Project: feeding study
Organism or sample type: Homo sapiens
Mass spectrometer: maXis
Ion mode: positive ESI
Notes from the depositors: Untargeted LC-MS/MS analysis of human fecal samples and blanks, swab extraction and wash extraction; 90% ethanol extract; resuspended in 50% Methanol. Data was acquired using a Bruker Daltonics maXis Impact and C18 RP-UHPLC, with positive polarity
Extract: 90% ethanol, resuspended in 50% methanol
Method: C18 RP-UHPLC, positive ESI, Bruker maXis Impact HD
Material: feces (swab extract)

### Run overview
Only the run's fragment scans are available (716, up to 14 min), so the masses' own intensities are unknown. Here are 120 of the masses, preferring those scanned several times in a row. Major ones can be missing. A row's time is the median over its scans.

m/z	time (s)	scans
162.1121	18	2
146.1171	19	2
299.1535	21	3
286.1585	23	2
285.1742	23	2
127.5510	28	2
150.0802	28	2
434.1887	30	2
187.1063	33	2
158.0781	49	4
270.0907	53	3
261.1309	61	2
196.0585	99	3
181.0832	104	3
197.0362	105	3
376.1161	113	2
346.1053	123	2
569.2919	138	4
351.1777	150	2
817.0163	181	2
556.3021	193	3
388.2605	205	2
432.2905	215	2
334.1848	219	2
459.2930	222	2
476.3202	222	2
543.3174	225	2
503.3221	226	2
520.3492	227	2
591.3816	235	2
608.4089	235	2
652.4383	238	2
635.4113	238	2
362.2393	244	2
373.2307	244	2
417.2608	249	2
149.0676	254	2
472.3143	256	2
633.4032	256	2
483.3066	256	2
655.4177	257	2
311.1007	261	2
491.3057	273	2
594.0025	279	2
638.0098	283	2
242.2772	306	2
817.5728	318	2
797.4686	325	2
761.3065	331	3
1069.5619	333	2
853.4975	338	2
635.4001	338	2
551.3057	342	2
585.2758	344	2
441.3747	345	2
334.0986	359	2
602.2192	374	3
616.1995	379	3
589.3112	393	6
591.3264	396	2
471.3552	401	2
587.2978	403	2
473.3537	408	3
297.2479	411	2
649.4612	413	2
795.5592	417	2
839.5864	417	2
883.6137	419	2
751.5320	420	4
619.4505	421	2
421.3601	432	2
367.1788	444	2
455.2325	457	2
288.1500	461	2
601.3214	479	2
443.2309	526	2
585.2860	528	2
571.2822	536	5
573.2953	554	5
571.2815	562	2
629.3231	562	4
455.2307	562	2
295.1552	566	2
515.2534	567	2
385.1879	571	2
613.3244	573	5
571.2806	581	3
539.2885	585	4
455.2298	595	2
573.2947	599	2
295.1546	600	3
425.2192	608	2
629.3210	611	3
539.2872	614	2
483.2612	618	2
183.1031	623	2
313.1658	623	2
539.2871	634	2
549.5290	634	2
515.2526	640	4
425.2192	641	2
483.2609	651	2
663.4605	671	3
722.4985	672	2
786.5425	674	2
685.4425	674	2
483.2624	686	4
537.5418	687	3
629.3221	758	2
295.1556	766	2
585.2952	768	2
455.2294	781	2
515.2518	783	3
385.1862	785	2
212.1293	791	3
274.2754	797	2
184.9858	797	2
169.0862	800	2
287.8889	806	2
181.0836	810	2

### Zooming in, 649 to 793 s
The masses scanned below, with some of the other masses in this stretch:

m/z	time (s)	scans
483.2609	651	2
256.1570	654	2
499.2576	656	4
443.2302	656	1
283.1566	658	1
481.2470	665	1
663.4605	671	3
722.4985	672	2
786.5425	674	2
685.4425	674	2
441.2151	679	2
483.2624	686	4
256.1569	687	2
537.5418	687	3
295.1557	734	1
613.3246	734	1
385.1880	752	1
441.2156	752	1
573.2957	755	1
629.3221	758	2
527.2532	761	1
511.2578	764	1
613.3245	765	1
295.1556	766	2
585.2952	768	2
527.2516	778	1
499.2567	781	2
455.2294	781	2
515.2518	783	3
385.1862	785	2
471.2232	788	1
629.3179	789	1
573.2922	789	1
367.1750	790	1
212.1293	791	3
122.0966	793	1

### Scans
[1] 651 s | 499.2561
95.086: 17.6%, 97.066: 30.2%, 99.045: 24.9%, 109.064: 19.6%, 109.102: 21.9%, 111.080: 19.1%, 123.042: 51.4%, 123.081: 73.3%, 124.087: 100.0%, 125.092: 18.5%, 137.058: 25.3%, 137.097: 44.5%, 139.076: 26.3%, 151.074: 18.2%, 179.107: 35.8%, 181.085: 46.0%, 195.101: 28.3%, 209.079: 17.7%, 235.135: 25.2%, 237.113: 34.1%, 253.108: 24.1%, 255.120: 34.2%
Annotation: Tentative composition C23H40NaO10+.
Peaks:
  95.086: C7H11+
  97.066: C6H9O+
  99.045: C5H7O2+
  109.064: C7H9O+
  109.102: C8H13+
  111.080: C7H11O+
  123.081: C8H11O+
  137.097: C9H13O+
  139.076: C8H11O2+
  179.107: C11H15O2+
  235.135: C14H19O3+
  237.113: C13H17O4+
  253.108: C13H17O5+

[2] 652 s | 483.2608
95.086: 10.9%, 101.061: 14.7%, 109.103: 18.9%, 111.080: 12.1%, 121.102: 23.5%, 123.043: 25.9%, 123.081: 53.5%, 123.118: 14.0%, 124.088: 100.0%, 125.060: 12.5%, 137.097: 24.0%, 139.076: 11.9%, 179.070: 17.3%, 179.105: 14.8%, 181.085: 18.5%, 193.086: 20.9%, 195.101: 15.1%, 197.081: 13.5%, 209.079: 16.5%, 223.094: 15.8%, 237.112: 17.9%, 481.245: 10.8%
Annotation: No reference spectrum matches. Formula candidates: C25H39O9+, score 0.16. Fragments with one fitting formula: 123.118 C9H15+, 121.102 C9H13+, 101.061 C5H9O2+, 95.086 C7H11+.

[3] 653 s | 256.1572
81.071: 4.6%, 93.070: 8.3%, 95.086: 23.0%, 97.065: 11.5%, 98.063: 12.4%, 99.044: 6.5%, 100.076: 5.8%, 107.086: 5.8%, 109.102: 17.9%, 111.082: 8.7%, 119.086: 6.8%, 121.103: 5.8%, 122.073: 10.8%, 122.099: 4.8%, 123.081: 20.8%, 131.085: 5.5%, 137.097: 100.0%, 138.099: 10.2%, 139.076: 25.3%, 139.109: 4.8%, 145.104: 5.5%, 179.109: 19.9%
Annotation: Composition C13H22NO4+; not identified further.
Peaks:
  81.071: C6H9+ (loss of C7H13NO4)
  93.070: C7H9+ (loss of C6H13NO4)
  95.086: C7H11+ (loss of C6H11NO4)
  97.065: C6H9O+ (loss of C7H13NO3)
  99.044: C5H7O2+ (loss of C8H15NO2)
  100.076: C5H10NO+ (loss of C8H12O3)
  107.086: C8H11+ (loss of C5H11NO4)
  109.102: C8H13+ (loss of C5H9NO4)
  111.082: C7H11O+ (loss of C6H11NO3)
  119.086: C9H11+ (loss of C4H11NO4)
  123.081: C8H11O+ (loss of C5H11NO3)
  131.085: C10H11+
  137.097: C9H13O+ (loss of C4H9NO3)
  139.076: C8H11O2+ (loss of C5H11NO2)

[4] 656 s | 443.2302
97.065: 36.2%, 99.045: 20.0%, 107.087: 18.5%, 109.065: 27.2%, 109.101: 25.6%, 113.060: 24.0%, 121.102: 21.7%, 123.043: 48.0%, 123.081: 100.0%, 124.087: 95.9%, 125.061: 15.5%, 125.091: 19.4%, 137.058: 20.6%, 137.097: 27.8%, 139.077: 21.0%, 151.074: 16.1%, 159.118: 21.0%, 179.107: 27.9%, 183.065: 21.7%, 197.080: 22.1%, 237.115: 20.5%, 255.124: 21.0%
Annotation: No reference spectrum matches. Formula: undetermined. Fragments with one fitting formula: 121.102 C9H13+, 109.101 C8H13+, 107.087 C8H11+.

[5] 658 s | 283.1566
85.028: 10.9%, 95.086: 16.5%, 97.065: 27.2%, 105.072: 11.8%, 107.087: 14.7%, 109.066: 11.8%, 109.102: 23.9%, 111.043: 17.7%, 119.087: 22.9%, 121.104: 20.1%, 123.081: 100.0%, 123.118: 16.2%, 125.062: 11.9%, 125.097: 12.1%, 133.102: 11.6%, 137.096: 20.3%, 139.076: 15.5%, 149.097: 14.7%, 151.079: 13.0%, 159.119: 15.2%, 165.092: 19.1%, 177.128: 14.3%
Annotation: [M+H]+ of C15H22O5, probably artemisinin, CC1CCC2C(C)C(=O)OC3OC4(C)CCC1C32OO4.
Peaks:
  85.028: C4H5O2+ (loss of C11H18O3)
  95.086: C7H11+ (loss of C8H12O5)
  97.065: C6H9O+ (loss of C9H14O4)
  107.087: C8H11+ (loss of C7H12O5)
  109.066: C7H9O+ (loss of C8H14O4)
  109.102: C8H13+ (loss of C7H10O5)
  111.043: C6H7O2+ (loss of C9H16O3)
  119.087: C9H11+ (loss of C6H12O5)
  123.081: C8H11O+ (loss of C7H12O4)
  123.118: C9H15+ (loss of C6H8O5)
  125.097: C8H13O+ (loss of C7H10O4)
  133.102: C10H13+ (loss of C5H10O5)
  137.096: C9H13O+ (loss of C6H10O4)
  139.076: C8H11O2+ (loss of C7H12O3)
  149.097: C10H13O+ (loss of C5H10O4)
  165.092: C10H13O2+ (loss of C5H10O3)
  177.128: C12H17O+ (loss of C3H6O4)
Chance of each structure for C15H22O5 [M+H]+:
  artemisinin, CC1CCC2C(C)C(=O)OC3OC4(C)CCC1C32OO4 0.70
  CC1CCC2CC(=O)OC3(C)OC4(C)CCC1C23OO4 0.05
  CC1CCC23OOC(C)(O2)C2OC3(C1)C(C)C(=O)C2C 0.04
  CC1COC2OC3(C)CCC4C(C)C(=O)CC1C24OO3 0.03
  something else 0.18

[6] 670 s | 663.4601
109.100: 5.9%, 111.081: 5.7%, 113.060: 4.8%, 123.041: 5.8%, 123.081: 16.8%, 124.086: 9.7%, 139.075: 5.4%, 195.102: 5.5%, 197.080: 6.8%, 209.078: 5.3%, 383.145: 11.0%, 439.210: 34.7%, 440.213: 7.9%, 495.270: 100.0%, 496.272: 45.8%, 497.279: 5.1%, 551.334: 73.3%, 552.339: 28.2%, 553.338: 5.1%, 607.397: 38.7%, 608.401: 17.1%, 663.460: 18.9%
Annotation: [M+H]+ of C42H63O4P; a weak lead is Tris(2,4-di-tert-butylphenyl)phosphate, CC(C)(C)c1ccc(OP(=O)(Oc2ccc(C(C)(C)C)cc2C(C)(C)C)Oc2ccc(C(C)(C)C)cc2C(C)(C)C)c(C(C)(C)C)c1 or something close to it. A better scan would help confirm this.
Peaks:
  109.100: C8H13+
  111.081: C7H11O+
  123.081: C8H11O+
  495.270: C30H40O4P+ (loss of C12H24)
  497.279: C30H42O4P+ (loss of C12H22)
  663.460: C42H64O4P+ (precursor)
Chance of each structure for C42H63O4P [M+H]+:
  Tris(2,4-di-tert-butylphenyl)phosphate, CC(C)(C)c1ccc(OP(=O)(Oc2ccc(C(C)(C)C)cc2C(C)(C)C)Oc2ccc(C(C)(C)C)cc2C(C)(C)C)c(C(C)(C)C)c1 0.35
  tris(3,4-ditert-butylphenyl) phosphate, CC(C)(C)c1ccc(OP(=O)(Oc2ccc(C(C)(C)C)c(C(C)(C)C)c2)Oc2ccc(C(C)(C)C)c(C(C)(C)C)c2)cc1C(C)(C)C 0.05
  tris(2,6-ditert-butylphenyl) phosphate, CC(C)(C)c1cccc(C(C)(C)C)c1OP(=O)(Oc1c(C(C)(C)C)cccc1C(C)(C)C)Oc1c(C(C)(C)C)cccc1C(C)(C)C 0.04
  tris(3,5-ditert-butylphenyl) phosphate, CC(C)(C)c1cc(OP(=O)(Oc2cc(C(C)(C)C)cc(C(C)(C)C)c2)Oc2cc(C(C)(C)C)cc(C(C)(C)C)c2)cc(C(C)(C)C)c1 0.03
  tris(2,5-ditert-butylphenyl) phosphate, CC(C)(C)c1ccc(C(C)(C)C)c(OP(=O)(Oc2cc(C(C)(C)C)ccc2C(C)(C)C)Oc2cc(C(C)(C)C)ccc2C(C)(C)C)c1 0.03
  something else 0.50

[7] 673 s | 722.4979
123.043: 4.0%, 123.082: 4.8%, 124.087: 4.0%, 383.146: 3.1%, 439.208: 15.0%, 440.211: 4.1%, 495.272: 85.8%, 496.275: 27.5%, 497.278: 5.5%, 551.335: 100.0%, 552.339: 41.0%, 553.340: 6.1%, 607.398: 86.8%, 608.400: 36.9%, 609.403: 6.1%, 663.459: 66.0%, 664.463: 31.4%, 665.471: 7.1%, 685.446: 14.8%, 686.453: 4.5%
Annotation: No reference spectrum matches. Formula candidates: C37H73NO10P+, score 0.28.

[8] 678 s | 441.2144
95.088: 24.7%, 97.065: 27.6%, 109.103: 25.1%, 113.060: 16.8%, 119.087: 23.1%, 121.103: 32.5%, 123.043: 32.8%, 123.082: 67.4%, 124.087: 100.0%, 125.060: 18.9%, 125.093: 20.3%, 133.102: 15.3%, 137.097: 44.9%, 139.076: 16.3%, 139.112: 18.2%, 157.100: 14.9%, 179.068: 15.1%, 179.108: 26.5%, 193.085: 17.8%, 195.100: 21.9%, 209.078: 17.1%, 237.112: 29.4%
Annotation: Tentative composition C22H33O9+. This spectrum alone may not be enough to confirm it.
Peaks:
  97.065: C6H9O+
  113.060: C6H9O2+
  119.087: C9H11+
  123.043: C7H7O2+
  123.082: C8H11O+
  125.060: C7H9O2+
  133.102: C10H13+
  137.097: C9H13O+
  139.076: C8H11O2+
  139.112: C9H15O+
  157.100: C12H13+
  179.068: C10H11O3+
  179.108: C11H15O2+
  193.085: C11H13O3+
  195.100: C11H15O3+
  237.112: C13H17O4+

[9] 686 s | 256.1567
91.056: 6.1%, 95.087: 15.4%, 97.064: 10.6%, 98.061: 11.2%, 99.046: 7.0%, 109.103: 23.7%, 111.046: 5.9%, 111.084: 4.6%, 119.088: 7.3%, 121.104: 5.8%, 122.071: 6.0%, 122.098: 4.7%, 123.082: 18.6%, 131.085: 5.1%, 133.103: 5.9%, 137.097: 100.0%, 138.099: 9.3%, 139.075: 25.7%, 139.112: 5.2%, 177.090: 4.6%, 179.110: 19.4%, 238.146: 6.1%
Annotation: Composition C13H22NO4+; not identified further.
Peaks:
  95.087: C7H11+ (loss of C6H11NO4)
  97.064: C6H9O+ (loss of C7H13NO3)
  98.061: C5H8NO+ (loss of C8H14O3)
  123.082: C8H11O+ (loss of C5H11NO3)
  131.085: C10H11+
  133.103: C10H13+ (loss of C3H9NO4)
  137.097: C9H13O+ (loss of C4H9NO3)
  139.075: C8H11O2+ (loss of C5H11NO2)
  139.112: C9H15O+ (loss of C4H7NO3)
  177.090: C11H13O2+
  238.146: C13H20NO3+ (loss of H2O)

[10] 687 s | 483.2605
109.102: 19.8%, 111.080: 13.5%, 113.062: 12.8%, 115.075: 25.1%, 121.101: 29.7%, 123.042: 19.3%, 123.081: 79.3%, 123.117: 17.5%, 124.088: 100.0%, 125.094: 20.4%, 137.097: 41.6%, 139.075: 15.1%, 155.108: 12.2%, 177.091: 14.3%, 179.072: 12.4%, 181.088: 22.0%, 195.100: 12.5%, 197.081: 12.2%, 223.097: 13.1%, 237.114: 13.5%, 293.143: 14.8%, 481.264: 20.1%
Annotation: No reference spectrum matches. Formula candidates: C25H39O9+, score 0.37. Fragments with one fitting formula: 137.097 C9H13O+, 123.117 C9H15+, 121.101 C9H13+, 109.102 C8H13+.

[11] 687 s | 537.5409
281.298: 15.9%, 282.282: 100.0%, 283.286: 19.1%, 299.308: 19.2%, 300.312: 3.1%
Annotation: Tentative composition C34H69N2O2+. A better scan would help confirm this. Some main peaks are unassigned, so the spectrum may be mixed.

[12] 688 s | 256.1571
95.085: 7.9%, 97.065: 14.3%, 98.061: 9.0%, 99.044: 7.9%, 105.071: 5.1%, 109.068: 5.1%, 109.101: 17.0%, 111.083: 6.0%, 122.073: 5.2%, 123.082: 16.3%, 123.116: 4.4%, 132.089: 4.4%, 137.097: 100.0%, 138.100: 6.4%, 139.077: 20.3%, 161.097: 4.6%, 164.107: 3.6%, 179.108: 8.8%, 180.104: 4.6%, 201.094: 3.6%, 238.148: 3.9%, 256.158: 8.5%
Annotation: Composition C13H22NO4+; not identified further.
Peaks:
  95.085: C7H11+ (loss of C6H11NO4)
  97.065: C6H9O+ (loss of C7H13NO3)
  98.061: C5H8NO+ (loss of C8H14O3)
  99.044: C5H7O2+ (loss of C8H15NO2)
  105.071: C8H9+ (loss of C5H13NO4)
  109.101: C8H13+ (loss of C5H9NO4)
  123.082: C8H11O+ (loss of C5H11NO3)
  123.116: C9H15+ (loss of C4H7NO4)
  137.097: C9H13O+ (loss of C4H9NO3)
  139.077: C8H11O2+ (loss of C5H11NO2)
  161.097: C11H13O+
  179.108: C11H15O2+ (loss of C2H7NO2)

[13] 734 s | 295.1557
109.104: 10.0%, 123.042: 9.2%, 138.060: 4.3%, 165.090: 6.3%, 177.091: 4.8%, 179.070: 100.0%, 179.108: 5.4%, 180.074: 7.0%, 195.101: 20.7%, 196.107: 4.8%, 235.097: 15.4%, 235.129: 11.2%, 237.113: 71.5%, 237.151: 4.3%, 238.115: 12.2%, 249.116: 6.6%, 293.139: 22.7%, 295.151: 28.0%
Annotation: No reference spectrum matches. Formula candidates: C16H23O5+, score 0.42.

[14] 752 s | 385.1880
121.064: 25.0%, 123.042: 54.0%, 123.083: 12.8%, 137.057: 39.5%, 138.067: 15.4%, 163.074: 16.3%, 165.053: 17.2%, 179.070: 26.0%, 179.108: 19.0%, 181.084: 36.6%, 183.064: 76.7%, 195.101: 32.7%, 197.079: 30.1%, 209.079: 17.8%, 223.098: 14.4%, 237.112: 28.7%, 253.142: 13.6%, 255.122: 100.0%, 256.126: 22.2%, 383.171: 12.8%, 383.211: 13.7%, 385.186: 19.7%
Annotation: Probably not a sample metabolite as such: calcium adduct ion, CaC17H33N2O3S+.

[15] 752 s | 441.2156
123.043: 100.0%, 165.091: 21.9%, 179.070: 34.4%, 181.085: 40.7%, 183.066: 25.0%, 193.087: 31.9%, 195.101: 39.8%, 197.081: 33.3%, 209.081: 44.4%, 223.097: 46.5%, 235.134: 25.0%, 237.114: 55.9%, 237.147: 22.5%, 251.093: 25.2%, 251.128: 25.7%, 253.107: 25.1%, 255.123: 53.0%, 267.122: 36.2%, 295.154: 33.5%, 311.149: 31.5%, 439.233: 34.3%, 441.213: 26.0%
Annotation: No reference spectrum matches. Formula candidates: C22H33O9+, score 0.10. Mass differences fit C6H10O4 to 295.154.

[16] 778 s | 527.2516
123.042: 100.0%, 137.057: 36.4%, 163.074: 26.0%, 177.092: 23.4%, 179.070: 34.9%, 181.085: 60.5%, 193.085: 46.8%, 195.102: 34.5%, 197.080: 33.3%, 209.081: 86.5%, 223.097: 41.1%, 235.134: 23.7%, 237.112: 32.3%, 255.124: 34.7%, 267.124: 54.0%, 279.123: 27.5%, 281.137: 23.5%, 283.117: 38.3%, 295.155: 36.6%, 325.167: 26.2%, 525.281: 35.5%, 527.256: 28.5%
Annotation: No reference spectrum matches. Formula candidates: C26H39O11+, score 0.12.

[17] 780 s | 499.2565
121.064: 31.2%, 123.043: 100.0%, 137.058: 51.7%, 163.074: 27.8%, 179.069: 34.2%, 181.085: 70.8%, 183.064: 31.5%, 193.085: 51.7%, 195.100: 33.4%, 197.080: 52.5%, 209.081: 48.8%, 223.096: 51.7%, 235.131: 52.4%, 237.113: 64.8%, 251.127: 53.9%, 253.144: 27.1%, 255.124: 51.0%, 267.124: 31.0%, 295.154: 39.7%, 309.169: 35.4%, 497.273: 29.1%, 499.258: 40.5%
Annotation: Tentative composition C23H40NaO10+. A better scan would help confirm this.
Peaks:
  121.064: C8H9O+
  209.081: C11H13O4+
  237.113: C13H17O4+
  253.144: C14H21O4+
  255.124: C13H19O5+
  267.124: C14H19O5+

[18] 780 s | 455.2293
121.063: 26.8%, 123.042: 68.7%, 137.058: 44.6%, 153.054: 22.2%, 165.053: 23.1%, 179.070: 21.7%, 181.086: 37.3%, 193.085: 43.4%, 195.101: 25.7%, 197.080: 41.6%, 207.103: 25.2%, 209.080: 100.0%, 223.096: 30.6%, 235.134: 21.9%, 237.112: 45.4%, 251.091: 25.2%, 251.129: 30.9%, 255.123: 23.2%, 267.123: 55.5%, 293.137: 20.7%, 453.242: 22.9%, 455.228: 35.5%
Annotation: Ion C21H36NaO9+, likely [M+Na]+ of C21H36O9; structure open.
Peaks:
  121.063: C6H10NaO+
  123.042: C5H8NaO2+
  137.058: C6H10NaO2+
  179.070: C10H11O3+
  181.086: C10H13O3+
  193.085: C11H13O3+
  195.101: C11H15O3+
  207.103: C12H15O3+
  223.096: C12H15O4+
  235.134: C14H19O3+
  237.112: C13H17O4+
  251.091: C11H16NaO5+
  251.129: C14H19O4+
  255.123: C13H19O5+
  267.123: C14H19O5+
  293.137: C14H22NaO5+ (loss of C7H14O4)
  455.228: C21H36NaO9+ (precursor)

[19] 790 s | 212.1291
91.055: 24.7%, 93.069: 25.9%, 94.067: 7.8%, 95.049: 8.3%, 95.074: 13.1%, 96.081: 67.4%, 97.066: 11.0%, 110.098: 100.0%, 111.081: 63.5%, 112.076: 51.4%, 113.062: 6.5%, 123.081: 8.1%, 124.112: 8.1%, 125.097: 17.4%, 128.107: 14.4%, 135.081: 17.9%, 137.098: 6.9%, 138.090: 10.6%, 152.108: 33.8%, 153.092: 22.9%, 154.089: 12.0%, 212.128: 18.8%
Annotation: Composition C11H18NO3+; not identified further.
Peaks:
  91.055: C7H7+ (loss of C4H11NO3)
  93.069: C7H9+ (loss of C4H9NO3)
  94.067: C6H8N+ (loss of C5H10O3)
  95.049: C6H7O+ (loss of C5H11NO2)
  96.081: C6H10N+ (loss of C5H8O3)
  97.066: C6H9O+ (loss of C5H9NO2)
  110.098: C7H12N+ (loss of C4H6O3)
  111.081: C7H11O+ (loss of C4H7NO2)
  112.076: C6H10NO+ (loss of C5H8O2)
  123.081: C8H11O+ (loss of C3H7NO2)
  124.112: C8H14N+ (loss of C3H4O3)
  125.097: C8H13O+ (loss of C3H5NO2)
  128.107: C7H14NO+ (loss of C4H4O2)
  135.081: C9H11O+ (loss of C2H7NO2)
  138.090: C8H12NO+ (loss of C3H6O2)
  152.108: C9H14NO+ (loss of C2H4O2)
  153.092: C9H13O2+ (loss of C2H5NO)
  212.128: C11H18NO3+ (precursor)

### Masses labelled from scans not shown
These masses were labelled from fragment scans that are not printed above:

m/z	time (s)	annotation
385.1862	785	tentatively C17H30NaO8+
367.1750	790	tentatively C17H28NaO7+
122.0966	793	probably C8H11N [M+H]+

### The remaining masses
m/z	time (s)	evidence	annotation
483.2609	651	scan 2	unassigned
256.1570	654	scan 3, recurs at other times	C13H22NO4+ (perhaps background, or a peak's tail)
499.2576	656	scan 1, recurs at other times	tentatively C23H40NaO10+ (perhaps background, or a peak's tail)
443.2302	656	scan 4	unassigned
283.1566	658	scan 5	likely artemisinin, C15H22O5 [M+H]+
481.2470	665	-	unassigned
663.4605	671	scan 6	tentatively Tris(2,4-di-tert-butylphenyl)phosphate or an isomer, C42H63O4P [M+H]+, usually a lab contaminant
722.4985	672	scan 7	unassigned
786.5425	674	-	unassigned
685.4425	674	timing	probably [M+Na]+ of the molecule that gives 663.4605 (tentatively Tris(2,4-di-tert-butylphenyl)phosphate or an isomer), usually a lab contaminant
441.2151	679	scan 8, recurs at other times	tentatively C22H33O9+ (perhaps background, or a peak's tail)
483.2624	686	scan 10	unassigned
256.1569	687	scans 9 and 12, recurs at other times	C13H22NO4+ (perhaps background, or a peak's tail)
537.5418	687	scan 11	tentatively C34H69N2O2+ (the spectrum may be mixed)
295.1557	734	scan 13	unassigned
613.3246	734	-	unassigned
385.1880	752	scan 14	probably a calcium adduct ion
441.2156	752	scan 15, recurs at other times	unassigned (perhaps background, or a peak's tail)
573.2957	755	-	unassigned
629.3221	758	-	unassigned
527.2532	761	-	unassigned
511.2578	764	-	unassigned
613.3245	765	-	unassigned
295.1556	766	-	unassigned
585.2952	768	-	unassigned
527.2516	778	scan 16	unassigned
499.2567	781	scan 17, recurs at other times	tentatively C23H40NaO10+ (perhaps background, or a peak's tail)
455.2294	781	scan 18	probably C21H36O9 [M+Na]+
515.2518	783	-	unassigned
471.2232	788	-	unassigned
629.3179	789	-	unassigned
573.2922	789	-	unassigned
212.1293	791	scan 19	C11H18NO3+

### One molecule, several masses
- At 671 s, 2 masses probably come from one molecule, tentatively Tris(2,4-di-tert-butylphenyl)phosphate or an isomer (C42H63O4P), usually a lab contaminant: 663.4605 [M+H]+ and 685.4425 [M+Na]+.